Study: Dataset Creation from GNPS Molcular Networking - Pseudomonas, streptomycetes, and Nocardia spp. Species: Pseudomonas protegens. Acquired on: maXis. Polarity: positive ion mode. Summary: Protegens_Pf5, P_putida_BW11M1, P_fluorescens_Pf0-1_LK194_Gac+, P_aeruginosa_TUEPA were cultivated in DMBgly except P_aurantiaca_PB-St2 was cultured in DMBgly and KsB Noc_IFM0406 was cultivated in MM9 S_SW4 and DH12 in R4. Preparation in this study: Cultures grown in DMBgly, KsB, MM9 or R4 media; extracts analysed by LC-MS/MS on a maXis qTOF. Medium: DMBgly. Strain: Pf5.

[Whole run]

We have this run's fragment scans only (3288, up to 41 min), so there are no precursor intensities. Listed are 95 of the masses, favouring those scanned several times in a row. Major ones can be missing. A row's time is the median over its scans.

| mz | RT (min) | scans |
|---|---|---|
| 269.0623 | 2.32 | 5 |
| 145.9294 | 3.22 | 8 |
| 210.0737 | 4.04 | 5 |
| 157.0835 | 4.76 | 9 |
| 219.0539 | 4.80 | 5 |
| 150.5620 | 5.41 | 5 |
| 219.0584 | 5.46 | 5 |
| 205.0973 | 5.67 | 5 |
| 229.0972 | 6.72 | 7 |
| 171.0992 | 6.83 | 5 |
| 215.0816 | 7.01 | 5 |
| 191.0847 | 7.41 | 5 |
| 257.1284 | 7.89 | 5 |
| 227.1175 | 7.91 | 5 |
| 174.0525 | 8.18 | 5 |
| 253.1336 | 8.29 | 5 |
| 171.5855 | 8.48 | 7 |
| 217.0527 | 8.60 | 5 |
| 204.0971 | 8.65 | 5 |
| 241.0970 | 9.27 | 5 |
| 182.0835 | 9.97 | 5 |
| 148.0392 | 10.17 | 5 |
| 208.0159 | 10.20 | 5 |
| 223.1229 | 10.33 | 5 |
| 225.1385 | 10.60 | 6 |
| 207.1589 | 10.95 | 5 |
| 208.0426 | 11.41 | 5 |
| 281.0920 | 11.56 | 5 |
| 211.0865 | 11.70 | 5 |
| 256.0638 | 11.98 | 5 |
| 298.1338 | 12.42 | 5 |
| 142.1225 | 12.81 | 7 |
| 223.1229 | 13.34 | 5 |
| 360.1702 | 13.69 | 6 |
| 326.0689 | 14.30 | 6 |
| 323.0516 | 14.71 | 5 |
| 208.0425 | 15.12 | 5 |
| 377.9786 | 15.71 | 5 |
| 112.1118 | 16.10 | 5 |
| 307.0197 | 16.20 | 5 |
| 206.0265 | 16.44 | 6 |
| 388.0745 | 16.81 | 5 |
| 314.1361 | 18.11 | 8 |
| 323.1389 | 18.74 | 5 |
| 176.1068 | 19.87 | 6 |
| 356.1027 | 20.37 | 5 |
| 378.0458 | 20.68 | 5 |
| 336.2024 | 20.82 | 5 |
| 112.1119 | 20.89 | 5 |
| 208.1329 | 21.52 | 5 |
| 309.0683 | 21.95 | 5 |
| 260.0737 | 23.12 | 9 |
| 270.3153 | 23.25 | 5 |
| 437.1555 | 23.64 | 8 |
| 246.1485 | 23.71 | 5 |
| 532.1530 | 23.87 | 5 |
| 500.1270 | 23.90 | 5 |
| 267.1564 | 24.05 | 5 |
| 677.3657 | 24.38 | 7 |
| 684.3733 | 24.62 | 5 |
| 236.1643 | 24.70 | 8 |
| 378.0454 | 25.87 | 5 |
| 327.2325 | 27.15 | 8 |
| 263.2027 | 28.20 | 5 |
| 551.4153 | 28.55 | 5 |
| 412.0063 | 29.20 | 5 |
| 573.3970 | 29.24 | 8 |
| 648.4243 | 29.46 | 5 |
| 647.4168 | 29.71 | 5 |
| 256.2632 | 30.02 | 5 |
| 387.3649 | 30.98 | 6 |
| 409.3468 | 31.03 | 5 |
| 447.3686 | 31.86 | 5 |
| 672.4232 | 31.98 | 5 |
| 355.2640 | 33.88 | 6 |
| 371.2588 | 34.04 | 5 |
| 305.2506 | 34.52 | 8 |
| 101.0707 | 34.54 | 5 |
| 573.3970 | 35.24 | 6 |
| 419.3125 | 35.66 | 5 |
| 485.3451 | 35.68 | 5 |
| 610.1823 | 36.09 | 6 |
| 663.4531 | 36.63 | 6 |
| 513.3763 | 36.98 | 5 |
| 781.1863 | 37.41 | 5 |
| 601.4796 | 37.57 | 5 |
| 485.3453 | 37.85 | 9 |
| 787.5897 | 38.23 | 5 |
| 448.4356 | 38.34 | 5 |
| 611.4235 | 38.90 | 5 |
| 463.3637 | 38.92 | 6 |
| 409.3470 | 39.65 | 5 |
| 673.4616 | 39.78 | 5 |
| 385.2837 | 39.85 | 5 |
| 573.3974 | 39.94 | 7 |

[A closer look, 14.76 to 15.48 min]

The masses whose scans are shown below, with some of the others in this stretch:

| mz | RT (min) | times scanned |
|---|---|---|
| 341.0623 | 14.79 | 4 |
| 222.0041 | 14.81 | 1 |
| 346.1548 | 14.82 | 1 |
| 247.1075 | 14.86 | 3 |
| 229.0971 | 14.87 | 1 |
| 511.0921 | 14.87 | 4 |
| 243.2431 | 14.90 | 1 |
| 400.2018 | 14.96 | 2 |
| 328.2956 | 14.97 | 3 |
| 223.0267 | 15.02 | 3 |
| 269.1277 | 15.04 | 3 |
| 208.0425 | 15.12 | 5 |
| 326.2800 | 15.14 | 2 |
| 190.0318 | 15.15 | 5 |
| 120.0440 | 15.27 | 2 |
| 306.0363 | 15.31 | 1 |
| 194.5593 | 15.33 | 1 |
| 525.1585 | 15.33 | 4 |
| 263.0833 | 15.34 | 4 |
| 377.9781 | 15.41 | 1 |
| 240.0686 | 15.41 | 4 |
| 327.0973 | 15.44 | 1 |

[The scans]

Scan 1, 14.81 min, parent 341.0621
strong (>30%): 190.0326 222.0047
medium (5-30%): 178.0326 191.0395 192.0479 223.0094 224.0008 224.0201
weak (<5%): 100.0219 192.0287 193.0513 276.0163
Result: Likely formula C14H16N2O4S2 ([M+H]+, ion C14H17N2O4S2+). Class: Carboxylic acids and derivatives.
Assigned peaks: 178.0326: C9H8NOS+; 190.0326: C10H8NOS+; 191.0395: C10H9NOS+•; 192.0479: C10H10NOS+; 222.0047: C10H8NOS2+; 224.0008: C9H6NO4S+; 224.0201: C10H10NOS2+

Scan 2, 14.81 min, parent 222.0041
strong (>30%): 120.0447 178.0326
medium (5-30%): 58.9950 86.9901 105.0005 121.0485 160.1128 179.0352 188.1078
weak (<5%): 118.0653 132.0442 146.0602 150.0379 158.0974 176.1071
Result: Formula candidates: C10H8NOS2+ 0.83. If right, neutral C10H7NOS2, [M+H]+. Assuming C10H8NOS2+: fragments: 178.0326 C9H8NOS+, 146.0602 C9H8NO+, 120.0447 C7H6NO+, 86.9901 C3H3OS+, 58.9950 C2H3S+. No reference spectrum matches.

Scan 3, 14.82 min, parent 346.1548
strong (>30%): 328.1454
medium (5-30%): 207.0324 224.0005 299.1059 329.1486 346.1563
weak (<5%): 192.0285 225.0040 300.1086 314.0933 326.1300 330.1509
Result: Best ion formula, uncertain: C21H20N3O2+.
Assigned peaks: 328.1454: C21H18N3O+ loss of H2O; 346.1563: C21H20N3O2+ precursor

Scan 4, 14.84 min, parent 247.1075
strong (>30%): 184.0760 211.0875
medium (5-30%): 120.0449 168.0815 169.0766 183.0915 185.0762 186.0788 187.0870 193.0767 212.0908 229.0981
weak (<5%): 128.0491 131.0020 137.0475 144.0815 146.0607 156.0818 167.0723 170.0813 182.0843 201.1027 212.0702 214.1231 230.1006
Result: Ion C13H15N2O3+; neutral C13H14N2O3, RDBE 8; structure open.
Assigned peaks: 120.0449: C7H6NO+; 168.0815: C12H10N+ loss of CH5NO3; 169.0766: C11H9N2+ loss of C2H6O3; 183.0915: C12H11N2+ loss of CH2O2 + H2O; 184.0760: C12H10NO+ loss of CH5NO2; 187.0870: C11H11N2O+ loss of C2H4O2; 193.0767: C13H9N2+ loss of 3 H2O; 201.1027: C12H13N2O+ loss of CH2O2; 211.0875: C13H11N2O+ loss of 2 H2O; 229.0981: C13H13N2O2+ loss of H2O

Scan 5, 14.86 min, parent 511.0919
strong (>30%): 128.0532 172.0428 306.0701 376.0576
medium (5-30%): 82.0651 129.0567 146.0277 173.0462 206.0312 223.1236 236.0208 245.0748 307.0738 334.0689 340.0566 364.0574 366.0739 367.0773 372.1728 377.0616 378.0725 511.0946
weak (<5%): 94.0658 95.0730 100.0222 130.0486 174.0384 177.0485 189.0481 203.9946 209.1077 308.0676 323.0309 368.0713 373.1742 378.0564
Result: Likely formula C24H22N4O3S3 ([M+H]+, ion C24H23N4O3S3+).
Assigned peaks: 82.0651: C5H8N+; 100.0222: C4H6NS+; 128.0532: C6H10NS+; 146.0277: C5H8NO2S+; 172.0428: C7H10NO2S+; 189.0481: C10H9N2S+; 206.0312: C7H12NO2S2+; 236.0208: C11H10NOS2+; 306.0701: C17H12N3OS+; 340.0566: C17H14N3OS2+; 364.0574: C19H14N3OS2+; 366.0739: C19H16N3OS2+; 376.0576: C20H14N3OS2+; 378.0725: C20H16N3OS2+; 511.0946: C24H23N4O3S3+ precursor

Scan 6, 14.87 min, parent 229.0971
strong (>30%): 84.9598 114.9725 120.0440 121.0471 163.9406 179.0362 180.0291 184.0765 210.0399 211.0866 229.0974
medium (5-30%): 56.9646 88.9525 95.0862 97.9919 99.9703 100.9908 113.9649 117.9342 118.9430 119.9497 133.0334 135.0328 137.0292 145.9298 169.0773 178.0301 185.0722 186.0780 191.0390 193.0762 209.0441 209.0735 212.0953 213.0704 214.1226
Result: Precursor loses H2O to 211.0866, 2 H2O to 193.0762, CH3NO to 184.0765, C2H4O2 to 169.0773. Small ions: 95.0862 C7H11+. No formula scored well. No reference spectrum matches.

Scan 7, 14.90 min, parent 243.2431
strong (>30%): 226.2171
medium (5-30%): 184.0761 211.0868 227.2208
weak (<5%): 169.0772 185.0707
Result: Likely formula C14H30N2O ([M+H]+, ion C14H31N2O+).
Assigned peaks: 226.2171: C14H28NO+ loss of NH3
Candidates for C14H30N2O [M+H]+, with the chance of each: N-(2-aminoethyl)dodecanamide, CCCCCCCCCCCC(=O)NCCN (31%); N-(3-aminopropyl)undecanamide, CCCCCCCCCCC(=O)NCCCN (in silico) (3%); other (66%)

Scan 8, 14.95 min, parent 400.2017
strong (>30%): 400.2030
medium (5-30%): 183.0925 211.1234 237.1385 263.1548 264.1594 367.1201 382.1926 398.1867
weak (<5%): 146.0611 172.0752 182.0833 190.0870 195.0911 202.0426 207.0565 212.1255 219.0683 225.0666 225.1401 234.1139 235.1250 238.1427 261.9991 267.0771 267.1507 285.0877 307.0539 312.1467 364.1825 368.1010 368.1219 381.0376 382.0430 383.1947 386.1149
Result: Best ion formula, uncertain: C25H26N3O2+.
Assigned peaks: 146.0611: C9H8NO+; 172.0752: C11H10NO+; 183.0925: C12H11N2+; 190.0870: C11H12NO2+; 195.0911: C13H11N2+; 207.0565: C13H7N2O+; 211.1234: C14H15N2+; 219.0683: C15H9NO+•; 225.0666: C13H9N2O2+; 237.1385: C16H17N2+; 263.1548: C18H19N2+; 267.1507: C17H19N2O+; 364.1825: C25H22N3+ loss of 2 H2O; 382.1926: C25H24N3O+ loss of H2O; 400.2030: C25H26N3O2+ precursor

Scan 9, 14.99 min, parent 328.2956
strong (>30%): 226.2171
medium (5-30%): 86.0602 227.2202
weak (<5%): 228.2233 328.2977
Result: Likely formula C18H37N3O2 ([M+H]+, ion C18H38N3O2+).
Assigned peaks: 86.0602: C4H8NO+; 226.2171: C14H28NO+; 328.2977: C18H38N3O2+ precursor
Candidates for C18H37N3O2 [M+H]+, with the chance of each: CCCCCCCCCCCC(=O)NCCNCCNC(C)=O (in silico) (20%); other (80%)

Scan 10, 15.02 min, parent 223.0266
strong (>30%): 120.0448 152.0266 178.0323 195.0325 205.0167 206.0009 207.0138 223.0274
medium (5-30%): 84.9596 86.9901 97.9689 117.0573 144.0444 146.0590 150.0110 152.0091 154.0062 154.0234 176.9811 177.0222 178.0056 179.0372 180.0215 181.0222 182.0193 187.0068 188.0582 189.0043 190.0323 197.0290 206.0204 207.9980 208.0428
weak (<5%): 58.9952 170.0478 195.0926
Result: Likely formula C10H7ClN2O2 ([M+H]+, ion C10H8ClN2O2+).
Assigned peaks: 117.0573: C8H7N+•; 120.0448: C7H6NO+; 144.0444: C9H6NO+ loss of CH2ClNO; 150.0110: C8H5ClN+ loss of C2H3NO2; 152.0266: C8H7ClN+ loss of C2HNO2; 154.0062: C7H5ClNO+ loss of C3H3NO; 177.0222: C9H6ClN2+ loss of CH2O2; 178.0056: C9H5ClNO+ loss of CH3NO; 180.0215: C9H7ClNO+ loss of HNCO; 188.0582: C10H8N2O2+•; 195.0325: C9H8ClN2O+ loss of CO; 205.0167: C10H6ClN2O+ loss of H2O; 206.0009: C10H5ClNO2+ loss of NH3; 223.0274: C10H8ClN2O2+ precursor

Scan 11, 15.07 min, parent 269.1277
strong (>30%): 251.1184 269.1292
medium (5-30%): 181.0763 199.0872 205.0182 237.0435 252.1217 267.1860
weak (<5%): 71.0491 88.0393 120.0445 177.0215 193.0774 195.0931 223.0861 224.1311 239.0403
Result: Likely formula C16H16N2O2 ([M+H]+, ion C16H17N2O2+). Class: Harmala alkaloids.
Assigned peaks: 181.0763: C12H9N2+ loss of C4H8O2; 199.0872: C12H11N2O+ loss of C4H6O; 251.1184: C16H15N2O+ loss of H2O; 269.1292: C16H17N2O2+ precursor

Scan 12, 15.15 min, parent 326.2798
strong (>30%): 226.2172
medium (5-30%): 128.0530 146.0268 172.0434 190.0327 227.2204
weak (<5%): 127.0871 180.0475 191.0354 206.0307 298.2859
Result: Likely formula C18H35N3O2 ([M+H]+, ion C18H36N3O2+). Class: Carboxylic acids and derivatives.
Assigned peaks: 226.2172: C14H28NO+
Candidates for C18H35N3O2 [M+H]+, with the chance of each: N-[2-(3-oxopiperazin-1-yl)ethyl]dodecanamide, CCCCCCCCCCCC(=O)NCCN1CCNC(=O)C1 (53%); other (47%)

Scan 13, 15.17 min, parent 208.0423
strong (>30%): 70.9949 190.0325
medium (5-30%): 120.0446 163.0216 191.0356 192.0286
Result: Likely formula C10H9NO2S ([M+H]+, ion C10H10NO2S+). Class: Azoles.
Assigned peaks: 70.9949: C3H3S+; 120.0446: C7H6NO+ loss of C3H4OS; 163.0216: C9H7OS+ loss of CH3NO; 190.0325: C10H8NOS+ loss of H2O
Candidates for C10H9NO2S [M+H]+, with the chance of each: Aeruginol, OCc1csc(-c2ccccc2O)n1 (29%); 4-[4-(hydroxymethyl)-1,3-thiazol-2-yl]phenol, OCc1csc(-c2ccc(O)cc2)n1 (7%); other (64%)

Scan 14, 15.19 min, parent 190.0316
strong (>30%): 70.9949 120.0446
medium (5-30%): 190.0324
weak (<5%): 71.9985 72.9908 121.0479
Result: Elutes with scan 13, and together they fit one molecule, C10H9NO2S, as [M+H]+ there and [M+H-H2O]+ here. That would make the ion C10H8NOS+.
Assigned peaks: 70.9949: C3H3S+; 120.0446: C7H6NO+ loss of C3H2S; 190.0324: C10H8NOS+ precursor

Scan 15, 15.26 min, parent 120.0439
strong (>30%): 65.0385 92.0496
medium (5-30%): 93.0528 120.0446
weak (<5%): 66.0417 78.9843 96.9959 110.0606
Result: Likely 2-Aminobenzoic acid, Nc1ccccc1C(=O)O or a close isomer (C7H7NO2, [M+H-H2O]+).
Assigned peaks: 65.0385: C5H5+ loss of C2HNO; 92.0496: C6H6N+ loss of CO; 120.0446: C7H6NO+ precursor
Candidates for C7H7NO2 [M+H-H2O]+, with the chance of each: 2-Aminobenzoic acid, Nc1ccccc1C(=O)O (47%); other (53%)

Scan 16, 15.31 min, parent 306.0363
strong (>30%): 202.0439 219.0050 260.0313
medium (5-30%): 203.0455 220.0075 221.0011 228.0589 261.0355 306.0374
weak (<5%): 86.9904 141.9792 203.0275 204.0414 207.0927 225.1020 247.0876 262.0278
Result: Likely formula C13H11N3O2S2 ([M+H]+, ion C13H12N3O2S2+).
Assigned peaks: 202.0439: C10H8N3S+; 219.0050: C10H7N2S2+ loss of C3H5NO2; 228.0589: C12H10N3S+ loss of CH2O2S; 260.0313: C12H10N3S2+ loss of CH2O2; 306.0374: C13H12N3O2S2+ precursor
Candidates for C13H11N3O2S2 [M+H]+, with the chance of each: O=C(O)C1CSC(c2nc3cc4c(cc3s2)NCC4)=N1 (29%); other (71%)

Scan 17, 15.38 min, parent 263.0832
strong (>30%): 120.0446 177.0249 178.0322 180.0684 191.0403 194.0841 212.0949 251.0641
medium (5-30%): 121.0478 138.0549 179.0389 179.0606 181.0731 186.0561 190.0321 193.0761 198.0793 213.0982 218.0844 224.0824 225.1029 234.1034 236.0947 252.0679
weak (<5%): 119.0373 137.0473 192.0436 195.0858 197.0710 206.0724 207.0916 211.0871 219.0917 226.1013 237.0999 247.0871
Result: Best ion formula, uncertain: C13H15N2O2S+. This ion alone may not settle the call.
Assigned peaks: 120.0446: C7H6NO+; 138.0549: C7H8NO2+; 177.0249: C9H7NOS+•; 178.0322: C9H8NOS+ loss of C4H7NO; 179.0606: C12H7N2+; 180.0684: C12H8N2+•; 186.0561: C11H8NO2+ loss of C2H7NS; 190.0321: C10H8NOS+ loss of C3H7NO; 191.0403: C10H9NOS+•; 193.0761: C13H9N2+; 194.0841: C13H10N2+•; 211.0871: C13H11N2O+; 212.0949: C13H12N2O+•

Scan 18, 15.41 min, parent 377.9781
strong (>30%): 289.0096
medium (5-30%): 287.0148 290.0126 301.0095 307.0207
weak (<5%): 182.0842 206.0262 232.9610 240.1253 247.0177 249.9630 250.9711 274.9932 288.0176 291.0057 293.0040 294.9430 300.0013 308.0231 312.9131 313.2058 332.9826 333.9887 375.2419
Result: Probably not a sample metabolite as such: iron adduct ion, FeC12H15O8Cl+.

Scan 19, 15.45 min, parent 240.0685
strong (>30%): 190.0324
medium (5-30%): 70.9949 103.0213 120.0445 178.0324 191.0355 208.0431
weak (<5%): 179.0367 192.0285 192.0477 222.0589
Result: Likely formula C11H13NO3S ([M+H]+, ion C11H14NO3S+).
Assigned peaks: 70.9949: C3H3S+; 103.0213: C4H7OS+; 120.0445: C7H6NO+; 178.0324: C9H8NOS+ loss of C2H6O2; 190.0324: C10H8NOS+; 208.0431: C10H10NO2S+ loss of CH4O
Candidates for C11H13NO3S [M+H]+, with the chance of each: COC(O)C1CSC(c2ccccc2O)=N1 (in silico) (9%); COCC1(O)CSC(c2ccccc2O)=N1 (in silico) (4%); COC1(CO)CSC(c2ccccc2O)=N1 (in silico) (3%); COC1SC(c2ccccc2O)=NC1CO (in silico) (3%); other (81%)

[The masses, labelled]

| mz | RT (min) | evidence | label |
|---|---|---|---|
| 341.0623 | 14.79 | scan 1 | probably C14H16N2O4S2 [M+H]+ |
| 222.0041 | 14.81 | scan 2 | no label |
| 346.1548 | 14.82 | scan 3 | tentatively C21H20N3O2+ |
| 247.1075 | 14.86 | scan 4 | C13H15N2O3+ |
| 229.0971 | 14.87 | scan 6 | no label |
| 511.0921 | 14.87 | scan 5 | probably C24H22N4O3S3 [M+H]+ |
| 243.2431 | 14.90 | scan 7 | probably C14H30N2O [M+H]+ |
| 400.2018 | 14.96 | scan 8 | tentatively C25H26N3O2+ |
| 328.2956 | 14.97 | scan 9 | probably C18H37N3O2 [M+H]+ |
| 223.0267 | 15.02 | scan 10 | probably C10H7ClN2O2 [M+H]+ |
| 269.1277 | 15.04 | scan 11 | probably C16H16N2O2 [M+H]+ |
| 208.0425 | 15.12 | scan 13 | probably C10H9NO2S [M+H]+ |
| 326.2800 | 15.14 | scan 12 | probably C18H35N3O2 [M+H]+ |
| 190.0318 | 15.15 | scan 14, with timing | probably [M+H-H2O]+ of the molecule that gives 208.0425 (C10H9NO2S) |
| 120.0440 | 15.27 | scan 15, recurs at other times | likely 2-Aminobenzoic acid or an isomer, C7H7NO2 [M+H-H2O]+ (perhaps background, or a peak's tail) |
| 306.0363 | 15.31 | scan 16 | probably C13H11N3O2S2 [M+H]+ |
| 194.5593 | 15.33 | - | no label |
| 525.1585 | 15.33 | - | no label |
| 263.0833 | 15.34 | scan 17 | tentatively C13H15N2O2S+ |
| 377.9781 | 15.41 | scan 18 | probably an iron adduct ion |
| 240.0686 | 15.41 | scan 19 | probably C11H13NO3S [M+H]+ |
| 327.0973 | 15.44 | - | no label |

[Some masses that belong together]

- At 15.12 min, 2 masses probably come from one molecule, C10H9NO2S: 208.0425 [M+H]+ and 190.0318 [M+H-H2O]+.